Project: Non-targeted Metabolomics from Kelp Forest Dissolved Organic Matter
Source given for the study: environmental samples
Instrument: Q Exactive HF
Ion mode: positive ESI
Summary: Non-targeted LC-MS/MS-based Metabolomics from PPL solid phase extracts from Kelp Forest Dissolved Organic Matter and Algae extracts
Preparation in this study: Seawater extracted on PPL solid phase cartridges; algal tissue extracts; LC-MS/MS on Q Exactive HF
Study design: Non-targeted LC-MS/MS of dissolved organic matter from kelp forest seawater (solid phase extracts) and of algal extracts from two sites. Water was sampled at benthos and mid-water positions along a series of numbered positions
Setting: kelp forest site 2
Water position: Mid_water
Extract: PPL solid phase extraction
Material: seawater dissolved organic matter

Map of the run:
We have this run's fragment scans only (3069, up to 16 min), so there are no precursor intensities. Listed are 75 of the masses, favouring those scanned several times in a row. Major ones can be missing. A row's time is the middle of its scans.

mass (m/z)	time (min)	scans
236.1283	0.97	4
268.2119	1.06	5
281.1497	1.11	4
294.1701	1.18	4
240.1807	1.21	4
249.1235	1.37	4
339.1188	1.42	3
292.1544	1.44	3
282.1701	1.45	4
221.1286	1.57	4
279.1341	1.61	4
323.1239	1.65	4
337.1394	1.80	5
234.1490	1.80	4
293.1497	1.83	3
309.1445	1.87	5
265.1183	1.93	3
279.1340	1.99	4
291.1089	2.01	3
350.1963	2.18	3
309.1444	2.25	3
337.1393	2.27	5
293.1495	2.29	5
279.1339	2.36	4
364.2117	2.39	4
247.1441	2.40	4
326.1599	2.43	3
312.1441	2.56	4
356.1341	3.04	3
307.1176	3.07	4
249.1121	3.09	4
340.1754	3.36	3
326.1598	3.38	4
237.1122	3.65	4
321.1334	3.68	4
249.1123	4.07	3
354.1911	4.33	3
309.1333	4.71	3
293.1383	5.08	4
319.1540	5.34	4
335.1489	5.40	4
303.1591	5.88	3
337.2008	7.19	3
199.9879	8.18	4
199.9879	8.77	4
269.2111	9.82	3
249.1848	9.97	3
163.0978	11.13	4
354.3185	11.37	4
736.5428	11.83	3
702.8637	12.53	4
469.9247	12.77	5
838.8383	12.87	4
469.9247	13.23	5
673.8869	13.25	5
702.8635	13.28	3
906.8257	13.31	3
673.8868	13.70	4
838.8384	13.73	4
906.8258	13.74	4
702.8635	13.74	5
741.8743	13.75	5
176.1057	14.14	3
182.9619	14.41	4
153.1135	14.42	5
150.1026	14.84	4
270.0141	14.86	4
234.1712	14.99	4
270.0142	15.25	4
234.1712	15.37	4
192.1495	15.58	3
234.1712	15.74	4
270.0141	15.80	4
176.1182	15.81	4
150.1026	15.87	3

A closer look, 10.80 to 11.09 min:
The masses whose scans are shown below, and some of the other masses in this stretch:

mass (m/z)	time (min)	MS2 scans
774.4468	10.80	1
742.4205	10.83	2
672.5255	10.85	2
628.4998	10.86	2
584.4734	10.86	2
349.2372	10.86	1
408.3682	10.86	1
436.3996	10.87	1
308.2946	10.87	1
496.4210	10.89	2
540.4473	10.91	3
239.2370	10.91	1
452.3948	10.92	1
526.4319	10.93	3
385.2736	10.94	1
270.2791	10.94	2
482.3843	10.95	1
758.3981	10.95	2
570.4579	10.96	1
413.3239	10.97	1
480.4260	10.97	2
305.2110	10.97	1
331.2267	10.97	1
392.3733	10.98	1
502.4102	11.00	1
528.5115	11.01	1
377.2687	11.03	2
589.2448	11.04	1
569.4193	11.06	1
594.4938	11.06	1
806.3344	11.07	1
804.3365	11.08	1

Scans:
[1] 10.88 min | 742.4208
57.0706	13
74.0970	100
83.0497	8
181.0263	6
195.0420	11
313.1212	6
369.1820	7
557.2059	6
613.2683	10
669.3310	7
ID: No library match. No confident formula. Small ions: 83.0497 C5H7O+, 74.0970 C4H12N+.

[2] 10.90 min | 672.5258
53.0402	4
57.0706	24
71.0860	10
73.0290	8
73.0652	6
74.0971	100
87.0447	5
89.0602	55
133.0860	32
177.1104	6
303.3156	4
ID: Best ion formula, uncertain: C34H74NO11+.
Peak formulas, by exact mass:
- 57.0706 C4H9+
- 71.0860 C5H11+
- 73.0290 C3H5O2+
- 73.0652 C4H9O+
- 87.0447 C4H7O2+
- 89.0602 C4H9O2+
- 133.0860 C6H13O3+

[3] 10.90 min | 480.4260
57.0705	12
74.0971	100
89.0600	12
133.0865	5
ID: Best ion formula, uncertain: C26H58NO6+.
Peak formulas, by exact mass:
- 57.0705 C4H9+

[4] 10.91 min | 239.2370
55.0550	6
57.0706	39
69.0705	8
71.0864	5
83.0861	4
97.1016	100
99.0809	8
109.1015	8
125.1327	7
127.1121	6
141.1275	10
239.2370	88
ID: Ion formula C16H31O+; adduct and structure open.
Peak formulas, by exact mass:
- 55.0550 C4H7+ (loss of C12H24O)
- 57.0706 C4H9+ (loss of C12H22O)
- 69.0705 C5H9+ (loss of C11H22O)
- 71.0864 C5H11+ (loss of C11H20O)
- 83.0861 C6H11+ (loss of C10H20O)
- 97.1016 C7H13+ (loss of C9H18O)
- 99.0809 C6H11O+ (loss of C10H20)
- 109.1015 C8H13+ (loss of C8H18O)
- 125.1327 C9H17+ (loss of C7H14O)
- 127.1121 C8H15O+ (loss of C8H16)
- 141.1275 C9H17O+ (loss of C7H14)
- 239.2370 precursor

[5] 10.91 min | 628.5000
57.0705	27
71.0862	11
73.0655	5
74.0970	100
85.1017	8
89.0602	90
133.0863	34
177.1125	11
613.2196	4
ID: Best ion formula, uncertain: C32H70NO10+.
Peak formulas, by exact mass:
- 57.0705 C4H9+
- 71.0862 C5H11+
- 73.0655 C4H9O+
- 85.1017 C6H13+
- 89.0602 C4H9O2+
- 133.0863 C6H13O3+
- 177.1125 C8H17O4+

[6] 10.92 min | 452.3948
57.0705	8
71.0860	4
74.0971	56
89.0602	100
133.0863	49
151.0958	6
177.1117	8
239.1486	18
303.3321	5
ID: Ion formula C24H54NO6+; adduct and structure open.
Peak formulas, by exact mass:
- 57.0705 C4H9+
- 71.0860 C5H11+
- 239.1486 C10H23O6+

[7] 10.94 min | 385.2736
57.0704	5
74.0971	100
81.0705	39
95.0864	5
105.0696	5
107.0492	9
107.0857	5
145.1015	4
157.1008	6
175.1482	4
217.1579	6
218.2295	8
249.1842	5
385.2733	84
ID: Best ion formula, uncertain: C25H37O3+.

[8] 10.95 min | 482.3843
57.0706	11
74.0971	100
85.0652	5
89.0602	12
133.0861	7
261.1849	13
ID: Best ion formula, uncertain: C28H52NO5+.
Peak formulas, by exact mass:
- 57.0706 C4H9+
- 85.0652 C5H9O+
- 261.1849 C17H25O2+

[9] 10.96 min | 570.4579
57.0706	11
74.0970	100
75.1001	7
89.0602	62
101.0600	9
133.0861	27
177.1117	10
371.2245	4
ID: Best ion formula, uncertain: C29H64NO9+.
Peak formulas, by exact mass:
- 57.0706 C4H9+
- 89.0602 C4H9O2+
- 101.0600 C5H9O2+
- 133.0861 C6H13O3+
- 177.1117 C8H17O4+

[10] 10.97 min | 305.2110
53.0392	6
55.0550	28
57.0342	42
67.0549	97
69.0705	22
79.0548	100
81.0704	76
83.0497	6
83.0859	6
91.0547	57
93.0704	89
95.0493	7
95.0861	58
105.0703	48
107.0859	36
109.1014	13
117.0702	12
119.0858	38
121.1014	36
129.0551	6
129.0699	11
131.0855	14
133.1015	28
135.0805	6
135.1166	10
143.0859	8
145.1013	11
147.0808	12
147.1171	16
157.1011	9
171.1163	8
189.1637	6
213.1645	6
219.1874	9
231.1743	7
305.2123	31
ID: Ion formula C19H29O3+; adduct and structure open.
Peak formulas, by exact mass:
- 53.0392 C4H5+
- 55.0550 C4H7+
- 57.0342 C3H5O+
- 67.0549 C5H7+
- 69.0705 C5H9+
- 79.0548 C6H7+
- 81.0704 C6H9+
- 83.0497 C5H7O+
- 83.0859 C6H11+
- 91.0547 C7H7+
- 93.0704 C7H9+
- 95.0493 C6H7O+
- 95.0861 C7H11+
- 105.0703 C8H9+
- 107.0859 C8H11+ (loss of C11H18O3)
- 109.1014 C8H13+ (loss of C11H16O3)
- 117.0702 C9H9+ (loss of C10H20O3)
- 119.0858 C9H11+ (loss of C10H18O3)
- 121.1014 C9H13+ (loss of C10H16O3)
- 129.0551 C6H9O3+ (loss of C13H20)
- 129.0699 C10H9+ (loss of C9H20O3)
- 131.0855 C10H11+ (loss of C9H18O3)
- 133.1015 C10H13+ (loss of C9H16O3)
- 135.0805 C9H11O+ (loss of C10H18O2)
- 135.1166 C10H15+ (loss of C9H14O3)
- 143.0859 C11H11+ (loss of C8H18O3)
- 145.1013 C11H13+ (loss of C8H16O3)
- 147.0808 C10H11O+ (loss of C9H18O2)
- 147.1171 C11H15+ (loss of C8H14O3)
- 157.1011 C12H13+ (loss of C7H16O3)
- 189.1637 C14H21+ (loss of C5H8O3)
- 213.1645 C16H21+ (loss of C3H8O3)
- 231.1743 C16H23O+ (loss of C3H6O2)
- 305.2123 precursor

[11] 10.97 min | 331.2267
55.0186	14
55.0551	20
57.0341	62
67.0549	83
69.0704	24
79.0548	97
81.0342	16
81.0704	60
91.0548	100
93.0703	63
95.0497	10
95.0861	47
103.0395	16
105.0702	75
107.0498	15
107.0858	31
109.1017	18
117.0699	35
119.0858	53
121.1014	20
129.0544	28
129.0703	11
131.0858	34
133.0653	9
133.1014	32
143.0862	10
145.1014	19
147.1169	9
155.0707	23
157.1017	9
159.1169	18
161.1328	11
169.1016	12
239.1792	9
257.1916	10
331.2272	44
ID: Ion formula C21H31O3+; adduct and structure open.
Peak formulas, by exact mass:
- 55.0186 C3H3O+
- 55.0551 C4H7+
- 57.0341 C3H5O+
- 67.0549 C5H7+
- 69.0704 C5H9+
- 79.0548 C6H7+
- 81.0342 C5H5O+
- 81.0704 C6H9+
- 91.0548 C7H7+
- 93.0703 C7H9+
- 95.0497 C6H7O+
- 95.0861 C7H11+
- 103.0395 C4H7O3+
- 105.0702 C8H9+
- 107.0498 C7H7O+
- 107.0858 C8H11+
- 109.1017 C8H13+
- 117.0699 C9H9+
- 119.0858 C9H11+
- 121.1014 C9H13+
- 129.0544 C6H9O3+
- 129.0703 C10H9+
- 131.0858 C10H11+
- 133.0653 C9H9O+ (loss of C12H22O2)
- 133.1014 C10H13+ (loss of C11H18O3)
- 143.0862 C11H11+ (loss of C10H20O3)
- 145.1014 C11H13+ (loss of C10H18O3)
- 147.1169 C11H15+ (loss of C10H16O3)
- 155.0707 C8H11O3+ (loss of C13H20)
- 157.1017 C12H13+ (loss of C9H18O3)
- 159.1169 C12H15+ (loss of C9H16O3)
- 161.1328 C12H17+ (loss of C9H14O3)
- 169.1016 C13H13+ (loss of C8H18O3)
- 239.1792 C18H23+ (loss of C3H8O3)
- 257.1916 C18H25O+ (loss of C3H6O2)
- 331.2272 precursor

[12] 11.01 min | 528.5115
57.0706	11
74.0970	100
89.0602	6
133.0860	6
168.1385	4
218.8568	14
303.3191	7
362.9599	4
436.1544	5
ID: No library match. No confident formula. Small ions: 133.0860 C6H13O3+, 89.0602 C4H9O2+, 74.0970 C4H12N+.

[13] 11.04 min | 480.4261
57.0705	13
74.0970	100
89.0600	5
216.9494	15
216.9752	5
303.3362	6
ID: Best ion formula, uncertain: C26H58NO6+.
Peak formulas, by exact mass:
- 57.0705 C4H9+

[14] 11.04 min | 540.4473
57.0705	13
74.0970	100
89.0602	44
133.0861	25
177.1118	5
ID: Ion formula C28H62NO8+; adduct and structure open. A better scan would help confirm this.
Peak formulas, by exact mass:
- 57.0705 C4H9+

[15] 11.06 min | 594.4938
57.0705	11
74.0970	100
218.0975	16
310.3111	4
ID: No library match. Tentative formulas, best first: C32H68NO8+, score 0.86. Assuming C32H68NO8+: assigned product ions: 310.3111 C20H40NO+, 57.0705 C4H9+.

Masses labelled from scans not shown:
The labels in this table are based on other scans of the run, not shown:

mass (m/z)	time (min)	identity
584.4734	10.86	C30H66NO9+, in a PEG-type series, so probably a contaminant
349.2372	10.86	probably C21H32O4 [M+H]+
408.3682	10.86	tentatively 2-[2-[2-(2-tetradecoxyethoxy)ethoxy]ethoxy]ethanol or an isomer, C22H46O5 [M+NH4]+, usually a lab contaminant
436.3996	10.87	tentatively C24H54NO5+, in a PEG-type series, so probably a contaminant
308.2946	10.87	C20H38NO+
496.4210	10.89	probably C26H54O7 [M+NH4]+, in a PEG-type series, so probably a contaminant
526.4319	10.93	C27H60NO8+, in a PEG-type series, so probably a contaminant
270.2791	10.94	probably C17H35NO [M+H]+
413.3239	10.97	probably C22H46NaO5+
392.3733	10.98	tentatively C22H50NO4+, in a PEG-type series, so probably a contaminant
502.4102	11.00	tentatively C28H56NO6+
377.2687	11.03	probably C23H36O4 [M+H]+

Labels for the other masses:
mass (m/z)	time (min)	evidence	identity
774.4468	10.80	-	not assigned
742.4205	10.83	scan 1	not assigned
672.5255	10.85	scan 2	tentatively C34H74NO11+, in a PEG-type series, so probably a contaminant
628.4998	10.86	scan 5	tentatively C32H70NO10+, in a PEG-type series, so probably a contaminant
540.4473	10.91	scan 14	probably C28H62NO8+, in a PEG-type series, so probably a contaminant
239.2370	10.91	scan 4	C16H31O+
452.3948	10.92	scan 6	C24H54NO6+, in a PEG-type series, so probably a contaminant
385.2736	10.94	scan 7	tentatively C25H37O3+
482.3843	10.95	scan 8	tentatively C28H52NO5+
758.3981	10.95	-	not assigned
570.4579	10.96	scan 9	tentatively C29H64NO9+, in a PEG-type series, so probably a contaminant
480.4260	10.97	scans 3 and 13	tentatively C26H58NO6+, in a PEG-type series, so probably a contaminant
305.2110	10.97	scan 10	C19H29O3+
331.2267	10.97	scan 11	C21H31O3+
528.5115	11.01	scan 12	not assigned
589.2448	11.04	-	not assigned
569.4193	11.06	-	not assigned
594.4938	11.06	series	probably an ethoxylated polymer, one of a series 44.026 Da apart in neutral mass
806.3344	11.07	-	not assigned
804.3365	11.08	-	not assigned